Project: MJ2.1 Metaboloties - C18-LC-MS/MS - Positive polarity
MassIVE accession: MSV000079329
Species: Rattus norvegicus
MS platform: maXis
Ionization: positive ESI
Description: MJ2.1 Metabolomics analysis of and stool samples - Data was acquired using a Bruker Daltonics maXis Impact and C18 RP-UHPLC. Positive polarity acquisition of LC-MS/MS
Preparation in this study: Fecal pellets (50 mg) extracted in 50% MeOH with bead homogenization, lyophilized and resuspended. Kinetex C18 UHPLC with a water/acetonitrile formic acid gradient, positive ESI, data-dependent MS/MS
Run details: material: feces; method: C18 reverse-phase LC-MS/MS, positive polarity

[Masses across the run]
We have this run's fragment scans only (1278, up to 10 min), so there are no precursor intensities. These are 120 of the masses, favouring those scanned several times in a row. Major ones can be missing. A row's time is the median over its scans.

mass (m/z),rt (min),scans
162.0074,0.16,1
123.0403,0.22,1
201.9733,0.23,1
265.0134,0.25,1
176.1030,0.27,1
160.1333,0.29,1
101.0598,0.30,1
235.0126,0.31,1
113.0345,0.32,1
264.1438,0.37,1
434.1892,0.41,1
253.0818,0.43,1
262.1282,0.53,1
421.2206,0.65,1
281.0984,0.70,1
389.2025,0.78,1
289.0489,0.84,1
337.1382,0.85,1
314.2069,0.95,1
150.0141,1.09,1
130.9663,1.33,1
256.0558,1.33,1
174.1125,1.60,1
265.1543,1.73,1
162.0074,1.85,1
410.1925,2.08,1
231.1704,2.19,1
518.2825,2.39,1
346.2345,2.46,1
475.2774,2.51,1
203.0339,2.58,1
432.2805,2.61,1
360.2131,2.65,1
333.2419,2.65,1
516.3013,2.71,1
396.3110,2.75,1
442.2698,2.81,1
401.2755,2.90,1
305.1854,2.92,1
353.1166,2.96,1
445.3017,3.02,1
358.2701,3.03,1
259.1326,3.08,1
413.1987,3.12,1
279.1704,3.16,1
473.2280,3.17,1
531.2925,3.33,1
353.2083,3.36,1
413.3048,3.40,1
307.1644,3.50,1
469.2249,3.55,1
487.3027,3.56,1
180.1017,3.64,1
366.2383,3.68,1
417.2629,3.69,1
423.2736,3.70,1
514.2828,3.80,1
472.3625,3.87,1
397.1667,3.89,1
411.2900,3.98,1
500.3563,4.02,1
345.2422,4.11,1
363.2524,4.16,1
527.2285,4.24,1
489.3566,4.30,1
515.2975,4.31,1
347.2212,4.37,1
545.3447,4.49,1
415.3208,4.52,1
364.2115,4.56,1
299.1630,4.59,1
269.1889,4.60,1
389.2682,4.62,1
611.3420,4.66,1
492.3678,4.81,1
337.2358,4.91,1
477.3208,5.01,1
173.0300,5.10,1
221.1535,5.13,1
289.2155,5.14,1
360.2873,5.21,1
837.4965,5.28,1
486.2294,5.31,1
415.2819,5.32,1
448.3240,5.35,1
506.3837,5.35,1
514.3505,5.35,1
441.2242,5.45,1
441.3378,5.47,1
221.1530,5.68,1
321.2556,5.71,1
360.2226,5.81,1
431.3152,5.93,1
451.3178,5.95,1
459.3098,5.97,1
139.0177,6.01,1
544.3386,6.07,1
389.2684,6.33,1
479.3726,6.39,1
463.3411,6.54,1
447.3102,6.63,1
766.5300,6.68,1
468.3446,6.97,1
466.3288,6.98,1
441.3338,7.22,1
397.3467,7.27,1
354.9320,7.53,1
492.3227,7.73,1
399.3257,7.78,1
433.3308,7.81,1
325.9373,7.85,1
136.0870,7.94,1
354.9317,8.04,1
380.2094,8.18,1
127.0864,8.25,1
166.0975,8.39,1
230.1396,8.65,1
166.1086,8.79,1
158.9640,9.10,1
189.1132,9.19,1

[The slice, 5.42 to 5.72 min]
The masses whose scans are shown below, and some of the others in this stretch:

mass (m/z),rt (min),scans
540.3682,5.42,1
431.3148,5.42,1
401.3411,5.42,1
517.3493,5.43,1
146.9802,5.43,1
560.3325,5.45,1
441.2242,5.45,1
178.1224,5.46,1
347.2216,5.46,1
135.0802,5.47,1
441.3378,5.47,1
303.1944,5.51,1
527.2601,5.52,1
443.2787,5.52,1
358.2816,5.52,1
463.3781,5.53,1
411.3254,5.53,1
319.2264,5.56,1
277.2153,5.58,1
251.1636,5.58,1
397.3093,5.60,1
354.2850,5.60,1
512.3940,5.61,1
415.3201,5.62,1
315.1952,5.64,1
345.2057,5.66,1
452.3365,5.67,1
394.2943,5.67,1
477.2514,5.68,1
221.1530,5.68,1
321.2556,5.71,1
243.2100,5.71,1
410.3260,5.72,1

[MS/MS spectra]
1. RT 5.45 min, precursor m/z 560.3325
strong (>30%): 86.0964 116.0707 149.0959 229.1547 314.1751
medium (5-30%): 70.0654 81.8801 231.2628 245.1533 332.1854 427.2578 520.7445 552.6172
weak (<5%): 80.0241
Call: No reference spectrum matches. Ranked ion formulas (unconfirmed): C30H46N3O7+, score 0.48. Low-mass fragments fit 149.0959 C10H13O+, 116.0707 C5H10NO2+, 86.0964 C5H12N+, 70.0654 C4H8N+.

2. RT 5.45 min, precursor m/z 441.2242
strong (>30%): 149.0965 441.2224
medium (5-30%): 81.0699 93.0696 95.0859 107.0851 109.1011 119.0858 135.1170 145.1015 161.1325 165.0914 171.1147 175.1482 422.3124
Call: C24H34NaO6+; most likely C24H34O6 as [M+Na]+. No structure assigned. Estimated probability 0.84.
Peaks: 81.0699 C6H9+ | 93.0696 C7H9+ | 95.0859 C7H11+ | 107.0851 C8H11+ | 109.1011 C8H13+ | 119.0858 C9H11+ | 135.1170 C10H15+ | 145.1015 C11H13+ | 149.0965 C10H13O+ | 161.1325 C12H17+ | 165.0914 C10H13O2+ | 175.1482 C13H19+ | 441.2224 C24H34NaO6+ precursor

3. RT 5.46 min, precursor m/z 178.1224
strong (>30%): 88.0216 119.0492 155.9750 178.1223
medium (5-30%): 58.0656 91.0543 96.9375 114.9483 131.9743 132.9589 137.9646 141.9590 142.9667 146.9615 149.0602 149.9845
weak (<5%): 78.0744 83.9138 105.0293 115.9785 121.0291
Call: Ion formula C11H16NO+; adduct and structure open. This scan alone may not settle the call.

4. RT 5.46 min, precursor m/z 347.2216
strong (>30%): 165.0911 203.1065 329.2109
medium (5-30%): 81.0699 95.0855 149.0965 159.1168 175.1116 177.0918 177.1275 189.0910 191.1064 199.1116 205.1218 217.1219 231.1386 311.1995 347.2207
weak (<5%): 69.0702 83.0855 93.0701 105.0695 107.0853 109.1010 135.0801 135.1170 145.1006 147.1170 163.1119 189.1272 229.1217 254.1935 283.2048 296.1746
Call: C21H31O4+; most likely C21H30O4 as [M+H]+. No structure assigned. Estimated probability 0.96.
Possible structures for C21H30O4 [M+H]+ (probability): Cc1c(C)c2c(c(C)c1O)C=CC(C)(CCCC(C)CCC(=O)O)O2 (in silico): 0.13 | not listed: 0.87
Peaks: 81.0699 C6H9+ | 95.0855 C7H11+ | 149.0965 C10H13O+ | 159.1168 C12H15+ | 165.0911 C10H13O2+ | 175.1116 C12H15O+ | 177.0918 C11H13O2+ | 177.1275 C12H17O+ | 189.0910 C12H13O2+ | 191.1064 C12H15O2+ | 199.1116 C14H15O+ | 203.1065 C13H15O2+ | 205.1218 C13H17O2+ | 217.1219 C14H17O2+ | 231.1386 C15H19O2+ | 311.1995 C21H27O2+ | 329.2109 C21H29O3+ | 347.2207 C21H31O4+ precursor

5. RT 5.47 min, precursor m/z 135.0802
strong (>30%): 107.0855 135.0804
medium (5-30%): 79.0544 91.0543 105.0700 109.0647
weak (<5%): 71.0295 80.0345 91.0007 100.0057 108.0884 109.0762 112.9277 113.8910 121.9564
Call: C9H11O+; most likely C9H10O as [M+H]+. No structure assigned. Estimated probability 0.86. Class: Benzene and substituted derivatives.
Possible structures for C9H10O [M+H]+ (probability): 3,4-Dimethylbenzaldehyde, Cc1ccc(C=O)cc1C: 0.15 | 2,4-Dimethylbenzaldehyde, Cc1ccc(C=O)c(C)c1: 0.07 | 3,5-Dimethylbenzaldehyde, Cc1cc(C)cc(C=O)c1: 0.04 | not listed: 0.74
Peaks: 79.0544 C6H7+ | 91.0543 C7H7+ | 105.0700 C8H9+ | 107.0855 C8H11+ | 109.0647 C7H9O+ | 135.0804 C9H11O+ precursor

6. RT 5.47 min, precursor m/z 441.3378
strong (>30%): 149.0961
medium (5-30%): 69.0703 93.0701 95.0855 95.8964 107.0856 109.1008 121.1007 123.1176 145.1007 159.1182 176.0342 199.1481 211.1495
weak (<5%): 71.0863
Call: [M+H]+ of C29H44O3; a weak lead is Vatiquinone, CC(C)=CCCC(C)=CCCC(C)=CCCC(C)(O)CCC1=C(C)C(=O)C(C)=C(C)C1=O or something close to it. Estimated probability 0.52. Class: Prenol lipids.
Possible structures for C29H44O3 [M+H]+ (probability): Vatiquinone, CC(C)=CCCC(C)=CCCC(C)=CCCC(C)(O)CCC1=C(C)C(=O)C(C)=C(C)C1=O: 0.43 | 13'-hydroxy-alpha-tocotrienol, CC(=CCCC(C)=CCCC(C)=CCCC1(C)CCc2c(C)c(O)c(C)c(C)c2O1)CO: 0.08 | CC(C)=CCCC(C)=CCCC(C)=CCCC1(C)CCc2c(CO)c(O)c(C)c(C)c2O1: 0.04 | CC(C)=CCCC=CCCC(C)=CCCC(C)(O)CC(C)C1=C(C)C(=O)C(C)=C(C)C1=O: 0.03 | not listed: 0.42
Peaks: 69.0703 C5H9+ | 71.0863 C5H11+ | 93.0701 C7H9+ | 95.0855 C7H11+ | 107.0856 C8H11+ | 109.1008 C8H13+ | 121.1007 C9H13+ | 123.1176 C9H15+ | 145.1007 C11H13+ | 149.0961 C10H13O+ | 199.1481 C15H19+

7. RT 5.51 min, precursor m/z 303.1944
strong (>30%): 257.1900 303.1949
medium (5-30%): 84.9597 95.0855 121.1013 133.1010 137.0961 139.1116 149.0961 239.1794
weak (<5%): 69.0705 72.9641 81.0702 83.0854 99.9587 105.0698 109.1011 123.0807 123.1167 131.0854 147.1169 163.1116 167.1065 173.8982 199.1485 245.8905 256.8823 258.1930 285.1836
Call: Ion formula C19H27O3+; adduct and structure open. Estimated probability 1.00. Class: Prenol lipids.
Peaks: 69.0705 C5H9+ | 81.0702 C6H9+ | 83.0854 C6H11+ | 95.0855 C7H11+ | 105.0698 C8H9+ | 109.1011 C8H13+ | 121.1013 C9H13+ | 123.0807 C8H11O+ | 123.1167 C9H15+ | 131.0854 C10H11+ | 133.1010 C10H13+ | 137.0961 C9H13O+ | 139.1116 C9H15O+ | 147.1169 C11H15+ | 149.0961 C10H13O+ | 163.1116 C11H15O+ | 167.1065 C10H15O2+ | 199.1485 C15H19+ | 239.1794 C18H23+ | 257.1900 C18H25O+ | 303.1949 C19H27O3+ precursor

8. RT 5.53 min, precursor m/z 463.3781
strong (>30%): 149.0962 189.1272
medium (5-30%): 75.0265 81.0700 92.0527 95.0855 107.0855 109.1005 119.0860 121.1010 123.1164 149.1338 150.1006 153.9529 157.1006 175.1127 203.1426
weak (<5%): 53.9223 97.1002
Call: Ion formula C29H51O4+; adduct and structure open. Estimated probability 0.91.
Peaks: 81.0700 C6H9+ | 95.0855 C7H11+ | 97.1002 C7H13+ | 107.0855 C8H11+ | 109.1005 C8H13+ | 119.0860 C9H11+ | 121.1010 C9H13+ | 123.1164 C9H15+ | 149.0962 C10H13O+ | 157.1006 C12H13+ | 175.1127 C12H15O+ | 189.1272 C13H17O+ | 203.1426 C14H19O+

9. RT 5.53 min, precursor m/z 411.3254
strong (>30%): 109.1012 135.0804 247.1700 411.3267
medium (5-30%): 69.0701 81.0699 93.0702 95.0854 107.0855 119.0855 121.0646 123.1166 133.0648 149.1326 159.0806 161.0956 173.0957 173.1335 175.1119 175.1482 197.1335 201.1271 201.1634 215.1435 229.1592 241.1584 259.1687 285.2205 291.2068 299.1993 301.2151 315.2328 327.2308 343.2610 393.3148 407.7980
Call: Ion formula C28H43O2+; adduct and structure open. Estimated probability 0.99.
Peaks: 69.0701 C5H9+ | 81.0699 C6H9+ | 93.0702 C7H9+ | 95.0854 C7H11+ | 107.0855 C8H11+ | 109.1012 C8H13+ | 119.0855 C9H11+ | 121.0646 C8H9O+ | 123.1166 C9H15+ | 133.0648 C9H9O+ | 135.0804 C9H11O+ | 149.1326 C11H17+ | 159.0806 C11H11O+ | 161.0956 C11H13O+ | 173.0957 C12H13O+ | 173.1335 C13H17+ | 175.1119 C12H15O+ | 175.1482 C13H19+ | 201.1271 C14H17O+ | 201.1634 C15H21+ | 215.1435 C15H19O+ | 229.1592 C16H21O+ | 241.1584 C17H21O+ | 247.1700 C16H23O2+ | 259.1687 C17H23O2+ | 285.2205 C20H29O+ | 301.2151 C20H29O2+ | 315.2328 C21H31O2+ | 327.2308 C22H31O2+ | 393.3148 C28H41O+ | 411.3267 C28H43O2+ precursor

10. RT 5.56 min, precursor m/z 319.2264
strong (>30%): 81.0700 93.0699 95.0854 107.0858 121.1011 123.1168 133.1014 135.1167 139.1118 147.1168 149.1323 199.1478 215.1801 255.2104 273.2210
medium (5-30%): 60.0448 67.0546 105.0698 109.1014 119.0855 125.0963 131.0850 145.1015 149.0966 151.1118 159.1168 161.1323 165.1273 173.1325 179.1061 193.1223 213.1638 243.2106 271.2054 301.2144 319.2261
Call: Ion formula C20H31O3+; adduct and structure open. Estimated probability 1.00. Class: Prenol lipids.
Peaks: 67.0546 C5H7+ | 81.0700 C6H9+ | 93.0699 C7H9+ | 95.0854 C7H11+ | 105.0698 C8H9+ | 107.0858 C8H11+ | 109.1014 C8H13+ | 119.0855 C9H11+ | 121.1011 C9H13+ | 123.1168 C9H15+ | 125.0963 C8H13O+ | 131.0850 C10H11+ | 133.1014 C10H13+ | 135.1167 C10H15+ | 139.1118 C9H15O+ | 145.1015 C11H13+ | 147.1168 C11H15+ | 149.0966 C10H13O+ | 149.1323 C11H17+ | 151.1118 C10H15O+ | 159.1168 C12H15+ | 161.1323 C12H17+ | 165.1273 C11H17O+ | 173.1325 C13H17+ | 179.1061 C11H15O2+ | 193.1223 C12H17O2+ | 199.1478 C15H19+ | 213.1638 C16H21+ | 215.1801 C16H23+ | 243.2106 C18H27+ | 255.2104 C19H27+ | 271.2054 C19H27O+ | 273.2210 C19H29O+ | 319.2261 C20H31O3+ precursor

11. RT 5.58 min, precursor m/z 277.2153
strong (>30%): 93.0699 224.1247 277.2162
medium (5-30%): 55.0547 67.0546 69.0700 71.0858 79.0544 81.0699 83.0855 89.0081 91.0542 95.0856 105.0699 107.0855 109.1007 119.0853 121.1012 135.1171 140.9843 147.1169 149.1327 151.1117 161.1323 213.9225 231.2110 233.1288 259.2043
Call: Ion formula C18H29O2+; adduct and structure open. Estimated probability 1.00. Class: Fatty Acyls.
Peaks: 55.0547 C4H7+ | 67.0546 C5H7+ | 69.0700 C5H9+ | 71.0858 C5H11+ | 79.0544 C6H7+ | 81.0699 C6H9+ | 83.0855 C6H11+ | 91.0542 C7H7+ | 93.0699 C7H9+ | 95.0856 C7H11+ | 105.0699 C8H9+ | 107.0855 C8H11+ | 109.1007 C8H13+ | 119.0853 C9H11+ | 121.1012 C9H13+ | 135.1171 C10H15+ | 147.1169 C11H15+ | 149.1327 C11H17+ | 151.1117 C10H15O+ | 161.1323 C12H17+ | 231.2110 C17H27+ | 277.2162 C18H29O2+ precursor

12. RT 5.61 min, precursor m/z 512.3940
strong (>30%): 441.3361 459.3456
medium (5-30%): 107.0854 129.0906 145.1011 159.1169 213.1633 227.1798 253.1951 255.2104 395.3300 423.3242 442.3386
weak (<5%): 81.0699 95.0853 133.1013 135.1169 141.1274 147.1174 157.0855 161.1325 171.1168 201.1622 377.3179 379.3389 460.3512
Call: Level 3: related to the [M+NH4]+ ion of trihydroxycholestanoic acid, CC(CCCC(C)C1CCC2C3C(O)CC4CC(O)CCC4(C)C3CC(O)C12C)C(=O)O, with +C2H4O (+44.0262 Da). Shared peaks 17, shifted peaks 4. Formula C29H50O6, [M+NH4]+. Treat the relationship as a lead only.
Peaks: 81.0699 C6H9+ | 95.0853 C7H11+ | 107.0854 C8H11+ | 133.1013 C10H13+ | 135.1169 C10H15+ | 141.1274 C9H17O+ | 145.1011 C11H13+ | 147.1174 C11H15+ | 159.1169 C12H15+ | 161.1325 C12H17+ | 171.1168 C13H15+ | 213.1633 C16H21+ | 227.1798 C17H23+ | 253.1951 C19H25+ | 255.2104 C19H27+ | 423.3242 C29H43O2+ | 441.3361 C29H45O3+ | 459.3456 C29H47O4+

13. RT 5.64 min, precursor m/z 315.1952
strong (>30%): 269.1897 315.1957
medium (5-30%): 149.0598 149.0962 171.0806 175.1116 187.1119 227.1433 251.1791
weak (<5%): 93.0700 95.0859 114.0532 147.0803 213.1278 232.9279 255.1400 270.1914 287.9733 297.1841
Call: Ion formula C20H27O3+; adduct and structure open. Estimated probability 1.00. Class: Prenol lipids.
Peaks: 93.0700 C7H9+ | 95.0859 C7H11+ | 147.0803 C10H11O+ | 149.0598 C9H9O2+ | 149.0962 C10H13O+ | 171.0806 C12H11O+ | 175.1116 C12H15O+ | 187.1119 C13H15O+ | 213.1278 C15H17O+ | 227.1433 C16H19O+ | 251.1791 C19H23+ | 269.1897 C19H25O+ | 297.1841 C20H25O2+ | 315.1957 C20H27O3+ precursor

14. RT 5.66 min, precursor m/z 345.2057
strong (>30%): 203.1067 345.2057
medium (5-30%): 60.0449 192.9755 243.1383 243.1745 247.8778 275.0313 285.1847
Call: C21H29O4+; most likely C21H28O4 as [M+H]+. No structure assigned. Estimated probability 0.94. Class: Prenol lipids.
Possible structures for C21H28O4 [M+H]+ (probability): COC(=O)C1(C)CCCC2(C)c3cc(O)c(C(C)C)cc3C(=O)CC12: 0.13 | COC(=O)C1(C)CCCC2(C)c3cc(OC)c(C(C)=O)cc3CCC12: 0.10 | COC(=O)C1(C)CCCC2(C)c3ccc(C(C)C)cc3OC(=O)CC12: 0.05 | not listed: 0.72
Peaks: 203.1067 C13H15O2+ | 243.1383 C16H19O2+ | 243.1745 C17H23O+ | 285.1847 C19H25O2+ | 345.2057 C21H29O4+ precursor

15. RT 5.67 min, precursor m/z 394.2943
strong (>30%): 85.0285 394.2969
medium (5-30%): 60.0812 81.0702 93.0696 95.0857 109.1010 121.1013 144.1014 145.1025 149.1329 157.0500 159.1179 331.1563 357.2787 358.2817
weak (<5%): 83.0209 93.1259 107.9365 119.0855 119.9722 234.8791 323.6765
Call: Ion formula C23H40NO4+; adduct and structure open. Estimated probability 0.98. Class: Fatty Acyls.
Peaks: 60.0812 C3H10N+ | 81.0702 C6H9+ | 85.0285 C4H5O2+ | 93.0696 C7H9+ | 95.0857 C7H11+ | 109.1010 C8H13+ | 119.0855 C9H11+ | 121.1013 C9H13+ | 144.1014 C7H14NO2+ | 149.1329 C11H17+ | 157.0500 C7H9O4+ | 394.2969 C23H40NO4+ precursor

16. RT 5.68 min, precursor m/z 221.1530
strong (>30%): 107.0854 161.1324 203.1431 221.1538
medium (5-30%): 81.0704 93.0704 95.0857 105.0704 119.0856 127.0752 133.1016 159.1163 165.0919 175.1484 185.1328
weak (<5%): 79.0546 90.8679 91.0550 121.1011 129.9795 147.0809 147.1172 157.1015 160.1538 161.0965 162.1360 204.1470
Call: C14H21O2+; most likely C14H20O2 as [M+H]+. No structure assigned. Estimated probability 0.86.
Peaks: 81.0704 C6H9+ | 93.0704 C7H9+ | 95.0857 C7H11+ | 105.0704 C8H9+ | 107.0854 C8H11+ | 119.0856 C9H11+ | 121.1011 C9H13+ | 127.0752 C7H11O2+ | 133.1016 C10H13+ | 159.1163 C12H15+ | 161.0965 C11H13O+ | 161.1324 C12H17+ | 165.0919 C10H13O2+ | 175.1484 C13H19+ | 185.1328 C14H17+ | 203.1431 C14H19O+ | 221.1538 C14H21O2+ precursor

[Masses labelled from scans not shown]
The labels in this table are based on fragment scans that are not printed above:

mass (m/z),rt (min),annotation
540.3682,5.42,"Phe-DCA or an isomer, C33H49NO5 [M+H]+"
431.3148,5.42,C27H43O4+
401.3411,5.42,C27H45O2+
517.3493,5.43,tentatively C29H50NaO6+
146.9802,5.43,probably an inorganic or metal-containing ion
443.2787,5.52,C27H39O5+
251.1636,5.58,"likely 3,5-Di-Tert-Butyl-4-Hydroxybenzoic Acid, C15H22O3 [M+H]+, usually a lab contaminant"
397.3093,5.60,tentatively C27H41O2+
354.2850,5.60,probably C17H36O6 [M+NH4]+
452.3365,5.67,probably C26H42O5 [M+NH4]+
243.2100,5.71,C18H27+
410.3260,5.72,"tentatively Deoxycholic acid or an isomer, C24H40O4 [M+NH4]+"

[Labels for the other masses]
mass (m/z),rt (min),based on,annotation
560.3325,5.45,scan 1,unassigned
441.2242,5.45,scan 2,probably C24H34O6 [M+Na]+
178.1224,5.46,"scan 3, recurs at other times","probably C11H16NO+ (perhaps background, or a peak's tail)"
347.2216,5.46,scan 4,probably C21H30O4 [M+H]+
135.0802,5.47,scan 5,probably C9H10O [M+H]+
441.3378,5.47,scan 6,"tentatively Vatiquinone or an isomer, C29H44O3 [M+H]+"
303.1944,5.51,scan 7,C19H27O3+
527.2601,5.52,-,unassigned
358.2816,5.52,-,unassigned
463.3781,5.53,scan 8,C29H51O4+
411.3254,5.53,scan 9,C28H43O2+
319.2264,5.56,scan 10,C20H31O3+
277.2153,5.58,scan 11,C18H29O2+
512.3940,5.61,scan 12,probably C29H50O6 [M+NH4]+
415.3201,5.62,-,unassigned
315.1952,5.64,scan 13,C20H27O3+
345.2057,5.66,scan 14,probably C21H28O4 [M+H]+
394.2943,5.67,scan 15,C23H40NO4+
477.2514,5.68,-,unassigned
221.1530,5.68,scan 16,probably C14H20O2 [M+H]+
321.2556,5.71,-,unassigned